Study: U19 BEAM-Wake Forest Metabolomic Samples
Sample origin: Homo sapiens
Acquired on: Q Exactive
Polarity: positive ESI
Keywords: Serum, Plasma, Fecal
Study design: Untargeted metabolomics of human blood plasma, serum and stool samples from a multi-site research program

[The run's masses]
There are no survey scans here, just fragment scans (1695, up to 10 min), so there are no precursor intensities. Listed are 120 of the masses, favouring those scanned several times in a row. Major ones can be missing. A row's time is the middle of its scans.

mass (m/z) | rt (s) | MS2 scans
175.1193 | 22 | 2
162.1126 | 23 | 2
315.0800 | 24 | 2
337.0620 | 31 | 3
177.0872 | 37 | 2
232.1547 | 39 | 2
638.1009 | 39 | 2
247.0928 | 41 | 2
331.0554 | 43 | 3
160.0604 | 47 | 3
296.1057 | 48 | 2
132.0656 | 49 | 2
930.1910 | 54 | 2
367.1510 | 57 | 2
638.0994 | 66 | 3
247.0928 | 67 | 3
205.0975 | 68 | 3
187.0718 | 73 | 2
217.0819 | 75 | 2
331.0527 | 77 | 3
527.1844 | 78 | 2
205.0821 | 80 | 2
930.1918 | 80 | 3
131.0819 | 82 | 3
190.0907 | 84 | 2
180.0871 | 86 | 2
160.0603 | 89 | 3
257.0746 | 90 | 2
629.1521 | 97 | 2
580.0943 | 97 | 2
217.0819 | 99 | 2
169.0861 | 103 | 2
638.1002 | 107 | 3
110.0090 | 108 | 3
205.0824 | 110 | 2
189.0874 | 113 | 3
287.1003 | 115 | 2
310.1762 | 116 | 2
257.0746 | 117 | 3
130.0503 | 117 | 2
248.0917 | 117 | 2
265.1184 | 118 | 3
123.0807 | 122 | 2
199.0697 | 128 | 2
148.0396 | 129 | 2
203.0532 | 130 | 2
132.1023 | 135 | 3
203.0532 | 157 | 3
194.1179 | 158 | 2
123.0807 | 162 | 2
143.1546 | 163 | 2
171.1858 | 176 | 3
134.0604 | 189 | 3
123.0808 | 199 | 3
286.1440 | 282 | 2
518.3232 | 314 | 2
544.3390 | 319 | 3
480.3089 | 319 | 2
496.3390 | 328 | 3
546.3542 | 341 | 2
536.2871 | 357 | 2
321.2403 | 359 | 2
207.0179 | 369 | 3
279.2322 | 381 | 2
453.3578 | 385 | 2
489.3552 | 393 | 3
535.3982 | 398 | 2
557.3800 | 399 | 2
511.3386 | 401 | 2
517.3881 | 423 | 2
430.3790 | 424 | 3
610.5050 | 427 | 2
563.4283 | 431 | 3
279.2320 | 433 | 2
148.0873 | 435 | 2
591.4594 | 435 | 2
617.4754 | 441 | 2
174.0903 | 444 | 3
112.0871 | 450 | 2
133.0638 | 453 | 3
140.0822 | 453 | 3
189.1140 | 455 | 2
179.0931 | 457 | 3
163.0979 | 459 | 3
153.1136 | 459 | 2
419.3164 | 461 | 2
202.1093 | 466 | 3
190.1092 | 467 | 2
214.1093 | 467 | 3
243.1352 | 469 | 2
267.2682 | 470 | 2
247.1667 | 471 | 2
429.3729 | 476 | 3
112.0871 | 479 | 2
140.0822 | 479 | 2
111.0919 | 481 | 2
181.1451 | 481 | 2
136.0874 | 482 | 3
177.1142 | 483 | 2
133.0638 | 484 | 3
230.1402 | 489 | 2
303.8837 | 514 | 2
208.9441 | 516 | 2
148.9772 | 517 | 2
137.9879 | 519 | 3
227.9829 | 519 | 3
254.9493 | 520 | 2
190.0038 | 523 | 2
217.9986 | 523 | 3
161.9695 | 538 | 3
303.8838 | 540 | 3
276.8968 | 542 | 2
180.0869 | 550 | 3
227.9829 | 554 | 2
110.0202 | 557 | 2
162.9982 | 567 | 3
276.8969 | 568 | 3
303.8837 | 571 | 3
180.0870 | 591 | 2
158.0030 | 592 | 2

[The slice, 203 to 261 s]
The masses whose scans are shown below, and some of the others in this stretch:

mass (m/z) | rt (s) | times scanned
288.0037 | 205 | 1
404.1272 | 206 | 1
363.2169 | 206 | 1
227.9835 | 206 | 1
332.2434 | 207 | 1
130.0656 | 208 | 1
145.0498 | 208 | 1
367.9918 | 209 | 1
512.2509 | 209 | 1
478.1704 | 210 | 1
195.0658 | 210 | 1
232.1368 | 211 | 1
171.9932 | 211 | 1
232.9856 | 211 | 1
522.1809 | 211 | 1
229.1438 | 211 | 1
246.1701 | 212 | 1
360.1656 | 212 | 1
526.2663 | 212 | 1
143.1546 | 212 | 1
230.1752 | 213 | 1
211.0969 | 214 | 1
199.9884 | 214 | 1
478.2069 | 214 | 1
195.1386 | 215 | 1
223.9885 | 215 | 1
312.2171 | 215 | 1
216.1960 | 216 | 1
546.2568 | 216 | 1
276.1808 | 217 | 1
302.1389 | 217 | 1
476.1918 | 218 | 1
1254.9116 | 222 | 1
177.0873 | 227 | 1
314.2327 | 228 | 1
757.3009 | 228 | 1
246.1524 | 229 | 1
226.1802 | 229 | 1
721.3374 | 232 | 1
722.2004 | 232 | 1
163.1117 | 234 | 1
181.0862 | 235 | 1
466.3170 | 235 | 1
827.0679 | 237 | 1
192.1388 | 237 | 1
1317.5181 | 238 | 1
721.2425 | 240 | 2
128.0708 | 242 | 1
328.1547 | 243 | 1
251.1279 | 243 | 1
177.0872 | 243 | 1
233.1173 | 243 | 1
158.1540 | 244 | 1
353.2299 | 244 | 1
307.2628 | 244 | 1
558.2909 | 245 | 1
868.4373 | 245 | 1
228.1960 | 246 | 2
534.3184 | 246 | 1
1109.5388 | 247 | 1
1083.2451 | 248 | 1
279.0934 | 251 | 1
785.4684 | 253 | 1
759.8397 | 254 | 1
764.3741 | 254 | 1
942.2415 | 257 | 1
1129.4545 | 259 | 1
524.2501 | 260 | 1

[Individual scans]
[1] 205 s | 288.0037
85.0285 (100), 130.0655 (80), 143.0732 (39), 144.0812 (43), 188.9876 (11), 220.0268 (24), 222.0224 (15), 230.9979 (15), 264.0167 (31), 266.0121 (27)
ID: Fragments with one fitting formula: 85.0285 C4H5O2+.

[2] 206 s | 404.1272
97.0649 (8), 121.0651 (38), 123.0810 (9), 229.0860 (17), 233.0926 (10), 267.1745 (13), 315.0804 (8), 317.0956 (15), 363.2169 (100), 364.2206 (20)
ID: Fragments with one fitting formula: 123.0810 C8H11O+, 121.0651 C8H9O+, 97.0649 C6H9O+.

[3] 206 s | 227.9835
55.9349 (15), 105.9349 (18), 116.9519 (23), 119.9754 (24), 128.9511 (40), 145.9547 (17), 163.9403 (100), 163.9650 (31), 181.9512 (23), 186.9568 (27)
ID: Reads as inorganic or metal-containing ion. Confidence 0.65.

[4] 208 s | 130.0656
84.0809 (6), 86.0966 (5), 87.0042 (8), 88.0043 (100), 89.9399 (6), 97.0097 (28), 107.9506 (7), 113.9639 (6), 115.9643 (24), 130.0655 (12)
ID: Tentative composition C9H8N+. Possibly formed in the source. Some main peaks are unassigned, so the spectrum may be mixed.

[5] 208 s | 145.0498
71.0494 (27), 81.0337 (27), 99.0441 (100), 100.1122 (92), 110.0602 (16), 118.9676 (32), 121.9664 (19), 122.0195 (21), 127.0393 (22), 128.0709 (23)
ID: The ion is C6H9O4+.

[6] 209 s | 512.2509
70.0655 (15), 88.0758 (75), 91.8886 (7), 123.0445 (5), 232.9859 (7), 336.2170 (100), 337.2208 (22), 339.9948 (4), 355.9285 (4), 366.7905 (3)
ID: Fragments with one fitting formula: 123.0445 C7H7O2+, 88.0758 C4H10NO+, 70.0655 C4H8N+.

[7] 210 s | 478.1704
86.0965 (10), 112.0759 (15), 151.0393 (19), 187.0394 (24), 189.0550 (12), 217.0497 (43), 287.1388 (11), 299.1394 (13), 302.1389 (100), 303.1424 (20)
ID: Neutral losses: C6H8O6 to 302.1389. Fragments with one fitting formula: 112.0759 C6H10NO+, 86.0965 C5H12N+.

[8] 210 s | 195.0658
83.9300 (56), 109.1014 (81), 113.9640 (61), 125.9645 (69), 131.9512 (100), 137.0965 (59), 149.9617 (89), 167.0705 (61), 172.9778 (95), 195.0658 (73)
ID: Tentative composition C10H11O4+. Possibly formed in the source. Some main peaks are unassigned, so the spectrum may be mixed.

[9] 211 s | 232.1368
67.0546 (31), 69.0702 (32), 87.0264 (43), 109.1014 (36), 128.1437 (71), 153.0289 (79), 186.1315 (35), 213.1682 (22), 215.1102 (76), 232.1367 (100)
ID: Likely formula C11H21NO2S ([M+H]+, ion C11H22NO2S+). Confidence 0.96.
Peak assignments: m/z 67.0546 C5H7+; m/z 69.0702 C5H9+; m/z 87.0264 C4H7S+; m/z 109.1014 C8H13+; m/z 128.1437 C8H18N+; m/z 186.1315 C10H20NS+ (loss of CH2O2); m/z 215.1102 C11H19O2S+ (loss of NH3); m/z 232.1367 C11H22NO2S+ (precursor)
Candidates for C11H21NO2S [M+H]+, with the chance of each: 0.48 2-heptyl-1,3-thiazolidine-4-carboxylic acid, CCCCCCCC1NC(C(=O)O)CS1; 0.52 not listed

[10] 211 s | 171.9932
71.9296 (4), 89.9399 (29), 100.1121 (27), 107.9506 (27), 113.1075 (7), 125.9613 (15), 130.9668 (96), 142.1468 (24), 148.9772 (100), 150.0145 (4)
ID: Reads as inorganic or metal-containing ion. Confidence 0.80.

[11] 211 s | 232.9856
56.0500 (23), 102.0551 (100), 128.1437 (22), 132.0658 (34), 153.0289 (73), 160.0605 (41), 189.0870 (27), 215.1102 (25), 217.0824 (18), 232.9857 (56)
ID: Neutral losses: SO3 to 153.0289.

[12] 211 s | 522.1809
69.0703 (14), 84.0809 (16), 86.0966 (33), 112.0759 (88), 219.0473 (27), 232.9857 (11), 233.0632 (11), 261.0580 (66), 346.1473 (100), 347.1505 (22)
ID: Fragments with one fitting formula: 112.0759 C6H10NO+, 86.0966 C5H12N+, 84.0809 C5H10N+, 69.0703 C5H9+. Often a marker: 86.0966 (leucine or isoleucine immonium), 84.0809 (lysine or pipecolate immonium); isomers are possible.

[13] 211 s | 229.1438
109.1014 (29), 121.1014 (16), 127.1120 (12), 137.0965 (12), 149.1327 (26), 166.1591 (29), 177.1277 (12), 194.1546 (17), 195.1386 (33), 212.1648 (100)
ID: Likely formula C12H20O4 ([M+H]+, ion C12H21O4+).

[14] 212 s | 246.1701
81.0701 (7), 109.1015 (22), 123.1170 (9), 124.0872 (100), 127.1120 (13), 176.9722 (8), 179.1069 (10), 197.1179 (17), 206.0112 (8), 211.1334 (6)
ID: Likely formula C12H20O4 ([M+NH4]+, ion C12H24NO4+).

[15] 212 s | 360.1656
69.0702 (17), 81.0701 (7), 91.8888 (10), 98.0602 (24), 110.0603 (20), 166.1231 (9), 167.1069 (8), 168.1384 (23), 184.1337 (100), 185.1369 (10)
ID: Tentative composition C16H26NO8+. Confidence 0.85.
Peak assignments: m/z 69.0702 C5H9+; m/z 81.0701 C6H9+; m/z 98.0602 C5H8NO+; m/z 110.0603 C6H8NO+; m/z 166.1231 C10H16NO+; m/z 167.1069 C10H15O2+; m/z 168.1384 C10H18NO+; m/z 184.1337 C10H18NO2+

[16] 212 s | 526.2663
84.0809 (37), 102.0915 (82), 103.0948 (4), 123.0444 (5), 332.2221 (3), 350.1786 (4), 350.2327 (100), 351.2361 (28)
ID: Tentative composition C26H40NO10+. The call may need more than this one scan. Confidence 0.54.
Peak assignments: m/z 123.0444 C7H7O2+; m/z 350.2327 C20H32NO4+

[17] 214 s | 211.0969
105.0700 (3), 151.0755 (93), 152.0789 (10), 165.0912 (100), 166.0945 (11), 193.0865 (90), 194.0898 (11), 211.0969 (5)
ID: Tentatively 3-(3,5-dimethoxyphenyl)propanoic acid, COc1cc(CCC(=O)O)cc(OC)c1 or a related isomer (C11H14O4, [M+H]+). Confidence 0.51. Likely class: Phenylpropanoic acids.
Peak assignments: m/z 151.0755 C9H11O2+ (loss of C2H4O2); m/z 165.0912 C10H13O2+ (loss of CH2O2); m/z 193.0865 C11H13O3+ (loss of H2O); m/z 211.0969 C11H15O4+ (precursor)
Candidates for C11H14O4 [M+H]+, with the chance of each: 0.38 3-(3,5-dimethoxyphenyl)propanoic acid, COc1cc(CCC(=O)O)cc(OC)c1; 0.62 not listed

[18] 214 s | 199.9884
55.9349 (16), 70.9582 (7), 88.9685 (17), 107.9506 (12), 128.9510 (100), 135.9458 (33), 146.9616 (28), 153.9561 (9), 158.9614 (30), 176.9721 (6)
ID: Reads as inorganic or metal-containing ion. Confidence 0.80.

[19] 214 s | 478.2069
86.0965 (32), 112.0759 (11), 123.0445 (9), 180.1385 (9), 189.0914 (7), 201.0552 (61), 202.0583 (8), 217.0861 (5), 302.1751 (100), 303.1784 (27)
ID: Likely formula C24H31NO9 ([M+H]+, ion C24H32NO9+). Confidence 0.86.
Peak assignments: m/z 86.0965 C5H12N+; m/z 112.0759 C6H10NO+; m/z 123.0445 C7H7O2+; m/z 180.1385 C11H18NO+; m/z 189.0914 C12H13O2+; m/z 201.0552 C12H9O3+; m/z 217.0861 C13H13O3+; m/z 302.1751 C18H24NO3+

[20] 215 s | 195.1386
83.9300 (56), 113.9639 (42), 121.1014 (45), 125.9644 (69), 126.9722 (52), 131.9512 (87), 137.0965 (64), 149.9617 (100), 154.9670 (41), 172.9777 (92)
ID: Tentative composition C12H19O2+. Some main peaks are unassigned, so the spectrum may be mixed.

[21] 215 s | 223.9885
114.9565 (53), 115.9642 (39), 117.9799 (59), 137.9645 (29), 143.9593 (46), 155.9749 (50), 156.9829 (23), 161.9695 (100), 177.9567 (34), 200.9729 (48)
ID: Reads as inorganic or metal-containing ion. Confidence 0.80.

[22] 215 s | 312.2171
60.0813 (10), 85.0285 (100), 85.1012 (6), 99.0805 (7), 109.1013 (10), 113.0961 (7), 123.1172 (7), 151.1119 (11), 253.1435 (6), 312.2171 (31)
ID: Fragments are those of a acylcarnitine. Mass fits CAR 10:2, C17H29NO4, as [M+H]+. Double-bond position and branching are not determined.
Peak assignments: m/z 60.0813 C3H10N+; m/z 85.0285 C4H5O2+; m/z 85.1012 C6H13+; m/z 99.0805 C6H11O+; m/z 109.1013 C8H13+; m/z 113.0961 C7H13O+; m/z 123.1172 C9H15+; m/z 151.1119 C10H15O+; m/z 253.1435 C14H21O4+ (loss of C3H9N); m/z 312.2171 C17H30NO4+ (precursor)

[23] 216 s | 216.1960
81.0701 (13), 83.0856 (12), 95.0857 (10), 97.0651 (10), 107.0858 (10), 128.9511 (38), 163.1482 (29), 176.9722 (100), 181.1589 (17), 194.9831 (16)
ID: The ion is C12H26NO2+. Some main peaks are unassigned, so the spectrum may be mixed.

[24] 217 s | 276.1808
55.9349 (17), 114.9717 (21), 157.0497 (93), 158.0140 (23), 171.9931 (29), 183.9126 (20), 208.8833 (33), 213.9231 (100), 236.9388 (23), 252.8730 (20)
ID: Tentative composition C13H26NO5+. A better scan would help confirm this. Some main peaks are unassigned, so the spectrum may be mixed.

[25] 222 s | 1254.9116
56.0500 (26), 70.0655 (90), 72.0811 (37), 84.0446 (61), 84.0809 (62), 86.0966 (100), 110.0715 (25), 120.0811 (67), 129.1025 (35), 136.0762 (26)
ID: Fragments with one fitting formula: 136.0762 C8H10NO+, 129.1025 C6H13N2O+, 120.0811 C8H10N+, 110.0715 C5H8N3+, 86.0966 C5H12N+, 84.0809 C5H10N+, 84.0446 C4H6NO+, 72.0811 C4H10N+, 70.0655 C4H8N+, 56.0500 C3H6N+. Often a marker: 136.0762 (tyrosine immonium), 120.0811 (phenylalanine immonium), 110.0715 (histidine immonium); isomers are possible.

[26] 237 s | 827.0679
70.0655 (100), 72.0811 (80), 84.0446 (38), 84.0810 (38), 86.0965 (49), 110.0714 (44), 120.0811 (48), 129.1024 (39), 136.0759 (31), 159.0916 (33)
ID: Fragments with one fitting formula: 159.0916 C10H11N2+, 136.0759 C8H10NO+, 129.1024 C6H13N2O+, 120.0811 C8H10N+, 110.0714 C5H8N3+, 86.0965 C5H12N+, 84.0810 C5H10N+, 84.0446 C4H6NO+, 72.0811 C4H10N+, 70.0655 C4H8N+. Often a marker: 159.0916 (tryptophan immonium), 136.0759 (tyrosine immonium), 120.0811 (phenylalanine immonium); isomers are possible.

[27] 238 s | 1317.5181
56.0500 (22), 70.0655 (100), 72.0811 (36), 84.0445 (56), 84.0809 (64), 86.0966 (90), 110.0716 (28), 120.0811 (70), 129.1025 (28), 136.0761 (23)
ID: Fragments with one fitting formula: 136.0761 C8H10NO+, 129.1025 C6H13N2O+, 120.0811 C8H10N+, 110.0716 C5H8N3+, 86.0966 C5H12N+, 84.0809 C5H10N+, 84.0445 C4H6NO+, 72.0811 C4H10N+, 70.0655 C4H8N+, 56.0500 C3H6N+. Often a marker: 136.0761 (tyrosine immonium), 120.0811 (phenylalanine immonium), 110.0716 (histidine immonium); isomers are possible.

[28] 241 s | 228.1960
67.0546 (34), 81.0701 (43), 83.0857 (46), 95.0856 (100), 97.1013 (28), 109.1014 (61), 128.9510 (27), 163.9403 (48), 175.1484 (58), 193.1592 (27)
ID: The ion is C13H26NO2+. Confidence 1.00.
Peak assignments: m/z 67.0546 C5H7+; m/z 81.0701 C6H9+; m/z 83.0857 C6H11+; m/z 95.0856 C7H11+; m/z 97.1013 C7H13+; m/z 109.1014 C8H13+; m/z 175.1484 C13H19+ (loss of 2 H2O + NH3); m/z 193.1592 C13H21O+ (loss of H2O + NH3)

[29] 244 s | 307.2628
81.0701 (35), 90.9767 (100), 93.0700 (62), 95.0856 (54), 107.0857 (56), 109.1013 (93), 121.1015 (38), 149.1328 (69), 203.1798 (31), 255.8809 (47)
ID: Likely formula C20H34O2 ([M+H]+, ion C20H35O2+). Confidence 0.78.
Peak assignments: m/z 81.0701 C6H9+; m/z 93.0700 C7H9+; m/z 95.0856 C7H11+; m/z 107.0857 C8H11+; m/z 109.1013 C8H13+; m/z 121.1015 C9H13+; m/z 149.1328 C11H17+; m/z 203.1798 C15H23+

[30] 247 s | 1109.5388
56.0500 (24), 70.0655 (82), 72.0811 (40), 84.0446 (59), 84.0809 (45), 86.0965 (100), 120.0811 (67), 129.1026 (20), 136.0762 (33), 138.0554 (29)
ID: Fragments with one fitting formula: 138.0554 C7H8NO2+, 136.0762 C8H10NO+, 129.1026 C6H13N2O+, 120.0811 C8H10N+, 86.0965 C5H12N+, 84.0809 C5H10N+, 84.0446 C4H6NO+, 72.0811 C4H10N+, 70.0655 C4H8N+, 56.0500 C3H6N+. Often a marker: 136.0762 (tyrosine immonium), 120.0811 (phenylalanine immonium), 86.0965 (leucine or isoleucine immonium); isomers are possible.

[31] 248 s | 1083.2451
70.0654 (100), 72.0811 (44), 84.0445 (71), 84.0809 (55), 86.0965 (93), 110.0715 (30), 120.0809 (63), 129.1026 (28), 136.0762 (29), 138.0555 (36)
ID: Fragments with one fitting formula: 138.0555 C7H8NO2+, 136.0762 C8H10NO+, 129.1026 C6H13N2O+, 120.0809 C8H10N+, 110.0715 C5H8N3+, 86.0965 C5H12N+, 84.0809 C5H10N+, 84.0445 C4H6NO+, 72.0811 C4H10N+, 70.0654 C4H8N+. Often a marker: 136.0762 (tyrosine immonium), 120.0809 (phenylalanine immonium), 110.0715 (histidine immonium); isomers are possible.

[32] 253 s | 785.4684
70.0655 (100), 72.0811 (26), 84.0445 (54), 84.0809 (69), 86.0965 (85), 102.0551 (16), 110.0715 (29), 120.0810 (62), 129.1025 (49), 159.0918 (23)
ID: Fragments with one fitting formula: 159.0918 C10H11N2+, 129.1025 C6H13N2O+, 120.0810 C8H10N+, 110.0715 C5H8N3+, 102.0551 C4H8NO2+, 86.0965 C5H12N+, 84.0809 C5H10N+, 84.0445 C4H6NO+, 72.0811 C4H10N+, 70.0655 C4H8N+. Often a marker: 159.0918 (tryptophan immonium), 120.0810 (phenylalanine immonium), 110.0715 (histidine immonium); isomers are possible.

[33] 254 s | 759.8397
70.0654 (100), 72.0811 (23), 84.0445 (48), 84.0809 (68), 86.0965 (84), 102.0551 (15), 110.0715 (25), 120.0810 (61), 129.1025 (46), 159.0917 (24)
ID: Fragments with one fitting formula: 159.0917 C10H11N2+, 129.1025 C6H13N2O+, 120.0810 C8H10N+, 110.0715 C5H8N3+, 102.0551 C4H8NO2+, 86.0965 C5H12N+, 84.0809 C5H10N+, 84.0445 C4H6NO+, 72.0811 C4H10N+, 70.0654 C4H8N+. Often a marker: 159.0917 (tryptophan immonium), 120.0810 (phenylalanine immonium), 110.0715 (histidine immonium); isomers are possible.

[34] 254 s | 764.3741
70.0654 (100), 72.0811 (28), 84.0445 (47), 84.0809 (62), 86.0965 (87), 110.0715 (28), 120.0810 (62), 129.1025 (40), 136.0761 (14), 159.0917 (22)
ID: Fragments with one fitting formula: 159.0917 C10H11N2+, 136.0761 C8H10NO+, 129.1025 C6H13N2O+, 120.0810 C8H10N+, 110.0715 C5H8N3+, 86.0965 C5H12N+, 84.0809 C5H10N+, 84.0445 C4H6NO+, 72.0811 C4H10N+, 70.0654 C4H8N+. Often a marker: 159.0917 (tryptophan immonium), 120.0810 (phenylalanine immonium), 110.0715 (histidine immonium); isomers are possible.

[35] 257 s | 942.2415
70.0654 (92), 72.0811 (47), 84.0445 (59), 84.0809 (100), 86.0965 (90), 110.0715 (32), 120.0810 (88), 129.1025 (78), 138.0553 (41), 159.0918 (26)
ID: Fragments with one fitting formula: 159.0918 C10H11N2+, 138.0553 C7H8NO2+, 129.1025 C6H13N2O+, 120.0810 C8H10N+, 110.0715 C5H8N3+, 86.0965 C5H12N+, 84.0809 C5H10N+, 84.0445 C4H6NO+, 72.0811 C4H10N+, 70.0654 C4H8N+. Often a marker: 159.0918 (tryptophan immonium), 120.0810 (phenylalanine immonium), 110.0715 (histidine immonium); isomers are possible.

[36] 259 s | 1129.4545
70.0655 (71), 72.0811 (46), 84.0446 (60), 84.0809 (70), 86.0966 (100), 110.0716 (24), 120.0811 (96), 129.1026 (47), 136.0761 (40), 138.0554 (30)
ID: Fragments with one fitting formula: 138.0554 C7H8NO2+, 136.0761 C8H10NO+, 129.1026 C6H13N2O+, 120.0811 C8H10N+, 110.0716 C5H8N3+, 86.0966 C5H12N+, 84.0809 C5H10N+, 84.0446 C4H6NO+, 72.0811 C4H10N+, 70.0655 C4H8N+. Often a marker: 136.0761 (tyrosine immonium), 120.0811 (phenylalanine immonium), 110.0716 (histidine immonium); isomers are possible.

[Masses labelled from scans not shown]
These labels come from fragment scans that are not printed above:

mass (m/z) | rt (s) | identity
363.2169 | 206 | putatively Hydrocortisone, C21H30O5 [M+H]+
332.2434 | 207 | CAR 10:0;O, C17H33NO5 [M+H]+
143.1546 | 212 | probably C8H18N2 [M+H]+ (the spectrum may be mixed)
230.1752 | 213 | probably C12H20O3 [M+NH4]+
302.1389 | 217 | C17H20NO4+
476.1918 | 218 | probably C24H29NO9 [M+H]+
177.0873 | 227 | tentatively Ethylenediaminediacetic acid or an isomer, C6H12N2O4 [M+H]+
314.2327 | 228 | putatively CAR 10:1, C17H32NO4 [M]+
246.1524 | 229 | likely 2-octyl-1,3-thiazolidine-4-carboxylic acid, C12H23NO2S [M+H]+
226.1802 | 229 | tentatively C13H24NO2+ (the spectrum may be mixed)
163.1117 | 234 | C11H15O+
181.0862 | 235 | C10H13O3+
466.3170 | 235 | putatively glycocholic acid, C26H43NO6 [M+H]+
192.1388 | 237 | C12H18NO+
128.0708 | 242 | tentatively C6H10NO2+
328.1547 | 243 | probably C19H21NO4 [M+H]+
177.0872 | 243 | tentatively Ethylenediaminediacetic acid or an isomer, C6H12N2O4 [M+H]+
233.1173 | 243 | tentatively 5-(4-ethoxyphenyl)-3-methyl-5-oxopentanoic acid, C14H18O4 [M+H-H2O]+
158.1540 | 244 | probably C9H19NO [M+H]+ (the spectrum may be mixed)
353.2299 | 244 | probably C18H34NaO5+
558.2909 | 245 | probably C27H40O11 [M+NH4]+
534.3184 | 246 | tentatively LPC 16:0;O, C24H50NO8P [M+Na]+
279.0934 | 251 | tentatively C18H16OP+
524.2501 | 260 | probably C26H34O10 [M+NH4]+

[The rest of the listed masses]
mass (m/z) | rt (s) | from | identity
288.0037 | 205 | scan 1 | not assigned
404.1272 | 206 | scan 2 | not assigned
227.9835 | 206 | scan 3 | probably an inorganic or metal-containing ion
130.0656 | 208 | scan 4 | tentatively C9H8N+ (the spectrum may be mixed)
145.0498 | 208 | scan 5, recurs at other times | probably C6H9O4+ (perhaps background, or a peak's tail)
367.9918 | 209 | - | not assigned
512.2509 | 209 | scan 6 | not assigned
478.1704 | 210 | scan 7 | not assigned
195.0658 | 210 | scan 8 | tentatively C10H11O4+ (the spectrum may be mixed)
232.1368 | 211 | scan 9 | probably C11H21NO2S [M+H]+
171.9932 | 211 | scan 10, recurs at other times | probably an inorganic or metal-containing ion (perhaps background, or a peak's tail)
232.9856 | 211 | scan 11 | not assigned
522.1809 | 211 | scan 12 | not assigned
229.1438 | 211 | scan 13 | probably C12H20O4 [M+H]+
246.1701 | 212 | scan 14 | probably C12H20O4 [M+NH4]+
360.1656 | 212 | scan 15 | tentatively C16H26NO8+
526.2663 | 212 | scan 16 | tentatively C26H40NO10+
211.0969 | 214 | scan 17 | tentatively 3-(3,5-dimethoxyphenyl)propanoic acid or an isomer, C11H14O4 [M+H]+
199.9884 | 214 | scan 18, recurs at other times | probably an inorganic or metal-containing ion (perhaps background, or a peak's tail)
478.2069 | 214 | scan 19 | probably C24H31NO9 [M+H]+
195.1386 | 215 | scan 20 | tentatively C12H19O2+ (the spectrum may be mixed)
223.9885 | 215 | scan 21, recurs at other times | probably an inorganic or metal-containing ion (perhaps background, or a peak's tail)
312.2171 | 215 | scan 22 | CAR 10:2, C17H29NO4 [M+H]+
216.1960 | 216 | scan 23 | probably C12H26NO2+ (the spectrum may be mixed)
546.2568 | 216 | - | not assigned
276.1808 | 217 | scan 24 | tentatively C13H26NO5+ (the spectrum may be mixed)
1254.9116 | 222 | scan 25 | not assigned
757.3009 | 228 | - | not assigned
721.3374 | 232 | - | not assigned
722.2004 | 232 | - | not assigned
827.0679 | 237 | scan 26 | not assigned
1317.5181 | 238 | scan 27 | not assigned
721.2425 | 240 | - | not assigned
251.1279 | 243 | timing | probably [M+H]+ of the molecule that gives 233.1173 (C14H18O4)
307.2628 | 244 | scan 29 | probably C20H34O2 [M+H]+
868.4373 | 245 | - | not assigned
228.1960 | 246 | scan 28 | C13H26NO2+
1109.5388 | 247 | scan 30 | not assigned
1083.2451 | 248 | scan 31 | not assigned
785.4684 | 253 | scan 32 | not assigned
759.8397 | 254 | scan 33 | not assigned
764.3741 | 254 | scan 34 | not assigned
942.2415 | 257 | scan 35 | not assigned
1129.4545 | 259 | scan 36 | not assigned

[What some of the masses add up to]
- At 243 s, 2 masses probably come from one molecule, tentatively 5-(4-ethoxyphenyl)-3-methyl-5-oxopentanoic acid (C14H18O4): 233.1173 [M+H-H2O]+ and 251.1279 [M+H]+.